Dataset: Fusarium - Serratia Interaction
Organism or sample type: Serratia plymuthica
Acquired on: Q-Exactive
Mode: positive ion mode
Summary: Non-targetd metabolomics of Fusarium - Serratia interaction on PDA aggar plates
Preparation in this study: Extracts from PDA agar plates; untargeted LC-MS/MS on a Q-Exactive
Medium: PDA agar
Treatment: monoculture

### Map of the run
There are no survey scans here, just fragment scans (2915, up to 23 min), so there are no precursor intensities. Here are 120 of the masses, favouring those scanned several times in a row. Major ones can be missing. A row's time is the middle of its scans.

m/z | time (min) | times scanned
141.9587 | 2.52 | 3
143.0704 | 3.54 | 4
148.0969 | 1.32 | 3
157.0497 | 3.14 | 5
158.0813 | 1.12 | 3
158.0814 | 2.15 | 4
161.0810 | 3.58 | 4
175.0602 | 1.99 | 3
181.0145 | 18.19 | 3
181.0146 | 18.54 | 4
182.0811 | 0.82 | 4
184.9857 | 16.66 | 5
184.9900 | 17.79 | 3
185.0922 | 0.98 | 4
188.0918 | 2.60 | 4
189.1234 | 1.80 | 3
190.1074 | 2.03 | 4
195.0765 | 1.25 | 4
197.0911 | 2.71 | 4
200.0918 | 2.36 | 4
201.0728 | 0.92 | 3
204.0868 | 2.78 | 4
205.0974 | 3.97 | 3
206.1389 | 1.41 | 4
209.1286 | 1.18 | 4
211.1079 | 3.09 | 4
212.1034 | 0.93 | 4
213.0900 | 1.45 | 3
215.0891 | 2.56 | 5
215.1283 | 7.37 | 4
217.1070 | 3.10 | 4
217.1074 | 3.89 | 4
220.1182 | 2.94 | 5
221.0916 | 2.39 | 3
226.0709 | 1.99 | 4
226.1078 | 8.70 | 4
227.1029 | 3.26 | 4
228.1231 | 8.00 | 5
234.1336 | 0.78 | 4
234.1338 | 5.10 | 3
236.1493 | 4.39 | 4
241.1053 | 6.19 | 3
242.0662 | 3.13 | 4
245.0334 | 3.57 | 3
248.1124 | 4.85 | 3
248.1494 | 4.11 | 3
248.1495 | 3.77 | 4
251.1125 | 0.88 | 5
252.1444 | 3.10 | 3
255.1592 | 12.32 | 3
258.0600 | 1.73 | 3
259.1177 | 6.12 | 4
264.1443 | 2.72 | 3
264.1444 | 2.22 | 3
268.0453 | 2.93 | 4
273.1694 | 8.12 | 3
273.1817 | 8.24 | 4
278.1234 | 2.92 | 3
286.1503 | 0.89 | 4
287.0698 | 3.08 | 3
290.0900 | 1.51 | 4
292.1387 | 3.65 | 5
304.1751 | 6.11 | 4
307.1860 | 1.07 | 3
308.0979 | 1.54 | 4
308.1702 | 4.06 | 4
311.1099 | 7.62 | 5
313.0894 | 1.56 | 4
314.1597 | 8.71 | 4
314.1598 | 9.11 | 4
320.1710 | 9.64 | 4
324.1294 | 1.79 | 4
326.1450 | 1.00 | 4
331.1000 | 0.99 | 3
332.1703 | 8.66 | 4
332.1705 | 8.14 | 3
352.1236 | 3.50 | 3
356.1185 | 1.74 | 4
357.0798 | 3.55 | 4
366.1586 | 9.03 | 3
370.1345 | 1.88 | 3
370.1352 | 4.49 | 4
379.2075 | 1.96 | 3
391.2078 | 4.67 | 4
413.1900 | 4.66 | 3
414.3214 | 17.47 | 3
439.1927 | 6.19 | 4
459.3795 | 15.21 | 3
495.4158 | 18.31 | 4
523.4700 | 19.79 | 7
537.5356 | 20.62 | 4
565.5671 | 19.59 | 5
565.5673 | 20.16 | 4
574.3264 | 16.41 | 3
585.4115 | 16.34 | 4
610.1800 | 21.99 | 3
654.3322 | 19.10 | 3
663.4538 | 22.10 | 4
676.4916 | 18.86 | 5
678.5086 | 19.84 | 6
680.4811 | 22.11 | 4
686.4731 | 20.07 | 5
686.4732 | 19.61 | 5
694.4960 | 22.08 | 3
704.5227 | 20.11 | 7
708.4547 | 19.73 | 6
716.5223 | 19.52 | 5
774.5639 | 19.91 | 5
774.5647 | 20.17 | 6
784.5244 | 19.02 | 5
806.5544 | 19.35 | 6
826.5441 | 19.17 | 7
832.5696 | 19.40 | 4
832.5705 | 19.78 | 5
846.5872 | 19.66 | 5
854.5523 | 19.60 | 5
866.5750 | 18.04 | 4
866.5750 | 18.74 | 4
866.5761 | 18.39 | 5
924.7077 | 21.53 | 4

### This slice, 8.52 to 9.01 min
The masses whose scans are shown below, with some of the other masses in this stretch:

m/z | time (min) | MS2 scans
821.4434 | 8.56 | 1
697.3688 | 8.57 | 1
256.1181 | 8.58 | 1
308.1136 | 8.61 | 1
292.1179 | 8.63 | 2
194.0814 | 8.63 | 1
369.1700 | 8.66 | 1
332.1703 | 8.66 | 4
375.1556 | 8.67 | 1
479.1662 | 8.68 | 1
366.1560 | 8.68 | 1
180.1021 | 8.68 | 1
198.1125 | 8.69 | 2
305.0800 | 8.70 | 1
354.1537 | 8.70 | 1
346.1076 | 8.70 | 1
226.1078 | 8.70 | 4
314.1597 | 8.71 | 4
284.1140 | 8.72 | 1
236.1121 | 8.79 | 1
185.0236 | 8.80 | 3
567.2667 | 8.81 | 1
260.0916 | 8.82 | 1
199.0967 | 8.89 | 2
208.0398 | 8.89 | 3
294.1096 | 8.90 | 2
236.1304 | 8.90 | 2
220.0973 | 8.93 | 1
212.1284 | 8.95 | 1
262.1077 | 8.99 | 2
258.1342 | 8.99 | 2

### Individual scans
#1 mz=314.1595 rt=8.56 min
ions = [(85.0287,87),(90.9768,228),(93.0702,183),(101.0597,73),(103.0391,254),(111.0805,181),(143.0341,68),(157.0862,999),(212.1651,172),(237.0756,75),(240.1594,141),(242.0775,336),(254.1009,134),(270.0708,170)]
Composition C15H24NO6+; not identified further. Estimated probability 0.99.
Assigned peaks: 85.0287 C4H5O2+; 93.0702 C7H9+; 101.0597 C5H9O2+; 103.0391 C4H7O3+; 111.0805 C7H11O+; 143.0341 C6H7O4+; 157.0862 C8H13O3+; 212.1651 C12H22NO2+; 237.0756 C12H13O5+; 240.1594 C13H22NO3+; 242.0775 C11H14O6+•

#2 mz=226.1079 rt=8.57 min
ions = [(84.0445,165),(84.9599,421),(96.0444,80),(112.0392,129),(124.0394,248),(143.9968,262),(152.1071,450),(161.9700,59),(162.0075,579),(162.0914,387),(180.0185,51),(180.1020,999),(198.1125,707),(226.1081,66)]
C11H16NO4+; most likely C11H15NO4 as [M+H]+. No structure assigned. Estimated probability 0.89. Likely class: Carboxylic acids and derivatives.
Assigned peaks: 84.0445 C4H6NO+; 96.0444 C5H6NO+; 112.0392 C5H6NO2+; 124.0394 C6H6NO2+; 152.1071 C9H14NO+; 162.0914 C10H12NO+; 180.1020 C10H14NO2+; 198.1125 C10H16NO3+; 226.1081 C11H16NO4+ precursor
Chance of each structure for C11H15NO4 [M+H]+: CC(C)CC(C(=O)O)N(C=O)c1ccco1 (in silico): 15%; not listed: 85%

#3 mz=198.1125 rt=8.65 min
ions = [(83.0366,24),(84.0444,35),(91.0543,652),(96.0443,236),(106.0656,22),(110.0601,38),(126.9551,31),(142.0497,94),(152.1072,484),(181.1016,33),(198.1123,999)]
Composition C10H16NO3+; not identified further. Estimated probability 0.99. Likely class: Carboxylic acids and derivatives. Possibly formed in the source.
Assigned peaks: 84.0444 C4H6NO+; 91.0543 C7H7+; 96.0443 C5H6NO+; 110.0601 C6H8NO+; 142.0497 C6H8NO3+; 152.1072 C9H14NO+; 198.1123 C10H16NO3+ precursor

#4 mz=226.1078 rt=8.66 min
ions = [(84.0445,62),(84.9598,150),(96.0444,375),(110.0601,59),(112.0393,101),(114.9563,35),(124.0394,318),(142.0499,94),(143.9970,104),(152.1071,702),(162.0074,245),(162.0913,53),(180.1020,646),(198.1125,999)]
C11H16NO4+; most likely C11H15NO4 as [M+H]+. No structure assigned. Estimated probability 0.89. Likely class: Carboxylic acids and derivatives.
Assigned peaks: 84.0445 C4H6NO+; 96.0444 C5H6NO+; 110.0601 C6H8NO+; 112.0393 C5H6NO2+; 124.0394 C6H6NO2+; 142.0499 C6H8NO3+; 152.1071 C9H14NO+; 162.0913 C10H12NO+; 180.1020 C10H14NO2+; 198.1125 C10H16NO3+
Chance of each structure for C11H15NO4 [M+H]+: CC(C)CC(C(=O)O)N(C=O)c1ccco1 (in silico): 15%; not listed: 85%

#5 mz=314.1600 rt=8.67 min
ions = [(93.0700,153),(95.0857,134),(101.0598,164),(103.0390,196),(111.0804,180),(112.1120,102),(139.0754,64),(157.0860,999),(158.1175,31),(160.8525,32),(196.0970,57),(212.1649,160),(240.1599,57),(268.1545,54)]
Composition C15H24NO6+; not identified further. Estimated probability 0.99.
Assigned peaks: 93.0700 C7H9+; 95.0857 C7H11+; 101.0598 C5H9O2+; 103.0390 C4H7O3+; 111.0804 C7H11O+; 112.1120 C7H14N+; 139.0754 C8H11O2+; 157.0860 C8H13O3+; 196.0970 C10H14NO3+; 212.1649 C12H22NO2+; 240.1599 C13H22NO3+; 268.1545 C14H22NO4+

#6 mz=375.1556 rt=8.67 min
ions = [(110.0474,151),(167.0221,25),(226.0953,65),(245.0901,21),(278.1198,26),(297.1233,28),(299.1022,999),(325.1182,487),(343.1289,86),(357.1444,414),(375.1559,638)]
C19H23N2O6+; most likely C19H22N2O6 as [M+H]+. No structure assigned. Estimated probability 0.73.
Assigned peaks: 110.0474 C5H6N2O+•; 299.1022 C16H15N2O4+; 325.1182 C18H17N2O4+; 343.1289 C18H19N2O5+; 357.1444 C19H21N2O5+; 375.1559 C19H23N2O6+ precursor

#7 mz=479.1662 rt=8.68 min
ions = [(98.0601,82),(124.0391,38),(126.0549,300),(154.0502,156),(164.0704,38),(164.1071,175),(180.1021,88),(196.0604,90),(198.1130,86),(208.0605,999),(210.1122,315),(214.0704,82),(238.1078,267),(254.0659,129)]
Low-mass fragments fit 154.0502 C7H8NO3+. Ranked ion formulas (unconfirmed): C22H27N2O10+ 0.39. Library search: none.

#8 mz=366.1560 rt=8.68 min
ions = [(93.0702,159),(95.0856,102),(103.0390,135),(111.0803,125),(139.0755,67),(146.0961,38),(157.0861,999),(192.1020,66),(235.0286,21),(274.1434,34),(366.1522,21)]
Low-mass fragments fit 157.0861 C8H13O3+, 103.0390 C4H7O3+, 95.0856 C7H11+, 93.0702 C7H9+. Ranked ion formulas (unconfirmed): C18H24NO7+ 0.38. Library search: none.

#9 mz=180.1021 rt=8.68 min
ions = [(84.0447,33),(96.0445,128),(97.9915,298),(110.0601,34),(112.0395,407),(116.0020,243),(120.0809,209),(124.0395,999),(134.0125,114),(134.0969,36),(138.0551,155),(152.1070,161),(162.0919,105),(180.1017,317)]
Composition C10H14NO2+; not identified further. Possibly formed in the source. Estimated probability 0.99.
Assigned peaks: 96.0445 C5H6NO+; 112.0395 C5H6NO2+; 120.0809 C8H10N+; 124.0395 C6H6NO2+; 138.0551 C7H8NO2+; 152.1070 C9H14NO+; 162.0919 C10H12NO+; 180.1017 C10H14NO2+ precursor

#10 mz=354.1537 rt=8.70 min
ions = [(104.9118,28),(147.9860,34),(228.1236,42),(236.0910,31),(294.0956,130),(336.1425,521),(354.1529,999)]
C15H25NNaO7+; most likely C15H25NO7 as [M+Na]+. No structure assigned. This ion alone may not settle the call. Estimated probability 0.84.
Assigned peaks: 147.9860 CH3NNaO6+; 228.1236 C11H18NO4+; 236.0910 C12H14NO4+; 294.0956 C12H17NNaO6+; 336.1425 C15H23NNaO6+; 354.1529 C15H25NNaO7+ precursor

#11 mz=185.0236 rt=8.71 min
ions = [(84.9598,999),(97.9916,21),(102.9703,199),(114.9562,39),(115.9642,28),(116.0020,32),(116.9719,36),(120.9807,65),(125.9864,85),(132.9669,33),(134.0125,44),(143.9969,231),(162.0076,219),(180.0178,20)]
Probably not a sample metabolite as such: calcium adduct ion, CaC5H9N2O3+. Estimated probability 0.93.

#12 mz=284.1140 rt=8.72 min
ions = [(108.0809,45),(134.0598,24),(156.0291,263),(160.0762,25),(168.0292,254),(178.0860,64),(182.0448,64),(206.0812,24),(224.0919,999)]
C13H18NO6+; most likely C13H17NO6 as [M+H]+. No structure assigned. Estimated probability 0.72.
Assigned peaks: 108.0809 C7H10N+; 156.0291 C6H6NO4+; 168.0292 C7H6NO4+; 178.0860 C10H12NO2+; 182.0448 C8H8NO4+; 224.0919 C11H14NO4+
Chance of each structure for C13H17NO6 [M+H]+: COC(=O)C(CC(C)C)NC(=O)c1cc(=O)c(O)co1 (in silico): 12%; not listed: 88%

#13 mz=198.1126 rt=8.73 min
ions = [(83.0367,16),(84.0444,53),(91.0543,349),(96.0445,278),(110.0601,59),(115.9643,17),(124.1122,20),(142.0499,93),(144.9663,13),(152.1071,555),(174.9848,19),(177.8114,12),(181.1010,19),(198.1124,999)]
Composition C10H16NO3+; not identified further. Estimated probability 0.99. Likely class: Carboxylic acids and derivatives. Possibly formed in the source.
Assigned peaks: 84.0444 C4H6NO+; 91.0543 C7H7+; 96.0445 C5H6NO+; 110.0601 C6H8NO+; 142.0499 C6H8NO3+; 152.1071 C9H14NO+; 198.1124 C10H16NO3+ precursor

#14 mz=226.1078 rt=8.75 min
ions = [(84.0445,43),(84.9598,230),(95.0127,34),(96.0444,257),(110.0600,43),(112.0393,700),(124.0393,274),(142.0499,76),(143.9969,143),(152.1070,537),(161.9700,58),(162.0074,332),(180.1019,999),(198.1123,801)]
C11H16NO4+; most likely C11H15NO4 as [M+H]+. No structure assigned. Estimated probability 0.89. Likely class: Carboxylic acids and derivatives.
Assigned peaks: 84.0445 C4H6NO+; 96.0444 C5H6NO+; 110.0600 C6H8NO+; 112.0393 C5H6NO2+; 124.0393 C6H6NO2+; 142.0499 C6H8NO3+; 152.1070 C9H14NO+; 180.1019 C10H14NO2+; 198.1123 C10H16NO3+
Chance of each structure for C11H15NO4 [M+H]+: CC(C)CC(C(=O)O)N(C=O)c1ccco1 (in silico): 15%; not listed: 85%

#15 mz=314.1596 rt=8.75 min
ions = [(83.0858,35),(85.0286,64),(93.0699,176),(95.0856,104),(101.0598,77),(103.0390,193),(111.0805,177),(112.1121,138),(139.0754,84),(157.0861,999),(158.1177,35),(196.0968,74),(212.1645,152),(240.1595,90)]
Composition C15H24NO6+; not identified further. Estimated probability 0.99.
Assigned peaks: 85.0286 C4H5O2+; 93.0699 C7H9+; 95.0856 C7H11+; 101.0598 C5H9O2+; 103.0390 C4H7O3+; 111.0805 C7H11O+; 112.1121 C7H14N+; 139.0754 C8H11O2+; 157.0861 C8H13O3+; 196.0968 C10H14NO3+; 212.1645 C12H22NO2+; 240.1595 C13H22NO3+

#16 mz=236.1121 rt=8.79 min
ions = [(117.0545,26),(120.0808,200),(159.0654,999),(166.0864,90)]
Best ion formula, uncertain: C9H18NO6+. This scan alone may not settle the call. Estimated probability 0.90.
Assigned peaks: 159.0654 C7H11O4+

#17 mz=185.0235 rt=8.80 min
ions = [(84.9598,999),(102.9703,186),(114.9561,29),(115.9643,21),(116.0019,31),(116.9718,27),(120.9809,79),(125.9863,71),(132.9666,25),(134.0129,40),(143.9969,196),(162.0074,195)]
Probably not a sample metabolite as such: calcium adduct ion, CaC5H9N2O3+. Estimated probability 0.93.

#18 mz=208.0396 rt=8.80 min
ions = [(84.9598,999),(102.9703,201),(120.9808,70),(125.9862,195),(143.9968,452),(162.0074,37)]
Probably not a sample metabolite as such: calcium adduct ion, CaC7H10N3O2+. Estimated probability 0.80.

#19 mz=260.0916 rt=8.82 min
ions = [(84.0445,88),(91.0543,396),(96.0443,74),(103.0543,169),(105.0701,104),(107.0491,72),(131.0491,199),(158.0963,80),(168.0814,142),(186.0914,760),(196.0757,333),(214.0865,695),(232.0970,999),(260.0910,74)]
C14H14NO4+; most likely C14H13NO4 as [M+H]+. No structure assigned. Estimated probability 0.76.
Assigned peaks: 84.0445 C4H6NO+; 91.0543 C7H7+; 96.0443 C5H6NO+; 103.0543 C8H7+; 105.0701 C8H9+; 107.0491 C7H7O+; 131.0491 C9H7O+; 158.0963 C11H12N+; 168.0814 C12H10N+; 186.0914 C12H12NO+; 196.0757 C13H10NO+; 214.0865 C13H12NO2+; 232.0970 C13H14NO3+; 260.0910 C14H14NO4+ precursor

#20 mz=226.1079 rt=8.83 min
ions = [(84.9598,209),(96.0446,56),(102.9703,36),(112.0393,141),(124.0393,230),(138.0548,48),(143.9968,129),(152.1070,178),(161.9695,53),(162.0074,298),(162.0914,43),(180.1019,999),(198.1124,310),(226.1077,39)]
C11H16NO4+; most likely C11H15NO4 as [M+H]+. No structure assigned. Estimated probability 0.89. Likely class: Carboxylic acids and derivatives.
Assigned peaks: 96.0446 C5H6NO+; 112.0393 C5H6NO2+; 124.0393 C6H6NO2+; 138.0548 C7H8NO2+; 152.1070 C9H14NO+; 162.0914 C10H12NO+; 180.1019 C10H14NO2+; 198.1124 C10H16NO3+; 226.1077 C11H16NO4+ precursor
Chance of each structure for C11H15NO4 [M+H]+: CC(C)CC(C(=O)O)N(C=O)c1ccco1 (in silico): 15%; not listed: 85%

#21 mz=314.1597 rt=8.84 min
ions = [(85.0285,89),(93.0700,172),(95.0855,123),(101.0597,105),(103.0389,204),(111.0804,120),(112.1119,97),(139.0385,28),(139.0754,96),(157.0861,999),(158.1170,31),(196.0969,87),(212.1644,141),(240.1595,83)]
Composition C15H24NO6+; not identified further. Estimated probability 0.99.
Assigned peaks: 85.0285 C4H5O2+; 93.0700 C7H9+; 95.0855 C7H11+; 101.0597 C5H9O2+; 103.0389 C4H7O3+; 111.0804 C7H11O+; 112.1119 C7H14N+; 139.0754 C8H11O2+; 157.0861 C8H13O3+; 196.0969 C10H14NO3+; 212.1644 C12H22NO2+; 240.1595 C13H22NO3+

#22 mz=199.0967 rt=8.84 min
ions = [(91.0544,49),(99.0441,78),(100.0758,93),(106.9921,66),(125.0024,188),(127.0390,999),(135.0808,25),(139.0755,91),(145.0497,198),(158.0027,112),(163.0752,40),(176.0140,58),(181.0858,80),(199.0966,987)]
C10H15O4+; most likely C10H14O4 as [M+H]+. No structure assigned. Estimated probability 0.75.
Assigned peaks: 91.0544 C7H7+; 99.0441 C5H7O2+; 127.0390 C6H7O3+; 139.0755 C8H11O2+; 145.0497 C6H9O4+; 181.0858 C10H13O3+; 199.0966 C10H15O4+ precursor

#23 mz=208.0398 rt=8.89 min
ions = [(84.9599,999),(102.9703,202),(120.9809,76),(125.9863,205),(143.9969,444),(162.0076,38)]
Probably not a sample metabolite as such: calcium adduct ion, CaC7H10N3O2+. Estimated probability 0.80.

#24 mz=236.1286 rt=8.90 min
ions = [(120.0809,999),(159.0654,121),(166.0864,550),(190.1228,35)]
Putatively Phe-C4:0 (C13H17NO3, [M+H]+): CCCC(=O)NC(Cc1ccccc1)C(=O)O.
Assigned peaks: 120.0809 C8H10N+ phenylalanine immonium; 166.0864 C9H12NO2+; 190.1228 C12H16NO+

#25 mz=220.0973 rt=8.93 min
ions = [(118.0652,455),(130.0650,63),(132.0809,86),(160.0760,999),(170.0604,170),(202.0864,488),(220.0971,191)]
Composition C12H14NO3+; not identified further. Estimated probability 1.00. Likely class: Indoles and derivatives.
Assigned peaks: 118.0652 C8H8N+; 130.0650 C9H8N+; 132.0809 C9H10N+; 160.0760 C10H10NO+; 170.0604 C11H8NO+; 202.0864 C12H12NO2+; 220.0971 C12H14NO3+ precursor

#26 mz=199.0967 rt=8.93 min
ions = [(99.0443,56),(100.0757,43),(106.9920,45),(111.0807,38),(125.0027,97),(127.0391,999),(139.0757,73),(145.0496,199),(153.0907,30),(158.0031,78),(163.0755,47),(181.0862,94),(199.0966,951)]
C10H15O4+; most likely C10H14O4 as [M+H]+. No structure assigned. Estimated probability 0.75.
Assigned peaks: 99.0443 C5H7O2+; 127.0391 C6H7O3+; 139.0757 C8H11O2+; 145.0496 C6H9O4+; 163.0755 C10H11O2+; 181.0862 C10H13O3+; 199.0966 C10H15O4+ precursor

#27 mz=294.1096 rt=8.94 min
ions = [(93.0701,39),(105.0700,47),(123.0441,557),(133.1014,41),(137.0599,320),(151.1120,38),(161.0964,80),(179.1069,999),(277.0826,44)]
Ranked ion formulas (unconfirmed): C11H21NO6P+ 0.71; C13H16N3O5+ 0.13. If right, neutral C11H20NO6P, [M+H]+. If C11H21NO6P+: fragment formulas: 277.0826 C11H18O6P+, 161.0964 C11H13O+, 137.0599 C8H9O2+, 133.1014 C10H13+, 123.0441 C7H7O2+, 105.0700 C8H9+. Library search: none.

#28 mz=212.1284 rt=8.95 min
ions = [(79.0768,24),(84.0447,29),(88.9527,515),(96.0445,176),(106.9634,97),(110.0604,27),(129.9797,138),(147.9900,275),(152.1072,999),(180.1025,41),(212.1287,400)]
Best ion formula, uncertain: C11H18NO3+. Estimated probability 0.78.
Assigned peaks: 96.0445 C5H6NO+; 152.1072 C9H14NO+; 180.1025 C10H14NO2+; 212.1287 C11H18NO3+ precursor

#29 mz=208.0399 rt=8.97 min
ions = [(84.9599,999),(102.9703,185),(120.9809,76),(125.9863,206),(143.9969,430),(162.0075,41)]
Probably not a sample metabolite as such: calcium adduct ion, CaC7H10N3O2+. Estimated probability 0.80.

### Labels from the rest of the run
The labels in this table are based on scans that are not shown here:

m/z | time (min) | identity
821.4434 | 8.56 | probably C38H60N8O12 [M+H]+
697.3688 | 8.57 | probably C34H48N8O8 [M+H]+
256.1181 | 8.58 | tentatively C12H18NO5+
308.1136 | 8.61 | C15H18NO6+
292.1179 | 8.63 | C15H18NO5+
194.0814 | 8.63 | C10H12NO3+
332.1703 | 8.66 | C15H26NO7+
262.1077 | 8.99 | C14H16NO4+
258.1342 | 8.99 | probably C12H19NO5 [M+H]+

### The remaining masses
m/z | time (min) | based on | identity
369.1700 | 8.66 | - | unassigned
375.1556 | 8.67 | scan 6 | probably C19H22N2O6 [M+H]+
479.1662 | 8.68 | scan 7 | unassigned
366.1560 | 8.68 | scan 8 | unassigned
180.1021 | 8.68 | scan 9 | C10H14NO2+
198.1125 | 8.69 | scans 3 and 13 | C10H16NO3+
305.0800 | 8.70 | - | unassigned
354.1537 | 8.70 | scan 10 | probably C15H25NO7 [M+Na]+
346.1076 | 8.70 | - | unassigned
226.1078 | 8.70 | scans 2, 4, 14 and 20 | probably C11H15NO4 [M+H]+
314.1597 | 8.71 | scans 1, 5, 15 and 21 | C15H24NO6+
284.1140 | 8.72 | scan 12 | probably C13H17NO6 [M+H]+
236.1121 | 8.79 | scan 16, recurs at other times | tentatively C9H18NO6+ (perhaps background, or a peak's tail)
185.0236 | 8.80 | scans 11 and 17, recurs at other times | probably a calcium adduct ion (perhaps background, or a peak's tail)
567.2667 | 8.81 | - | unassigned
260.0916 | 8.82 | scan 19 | probably C14H13NO4 [M+H]+
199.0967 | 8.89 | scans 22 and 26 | probably C10H14O4 [M+H]+
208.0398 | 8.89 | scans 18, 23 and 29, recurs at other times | probably a calcium adduct ion (perhaps background, or a peak's tail)
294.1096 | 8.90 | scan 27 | unassigned
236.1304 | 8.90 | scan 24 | putatively Phe-C4:0, C13H17NO3 [M+H]+
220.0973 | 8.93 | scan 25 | C12H14NO3+
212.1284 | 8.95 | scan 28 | tentatively C11H18NO3+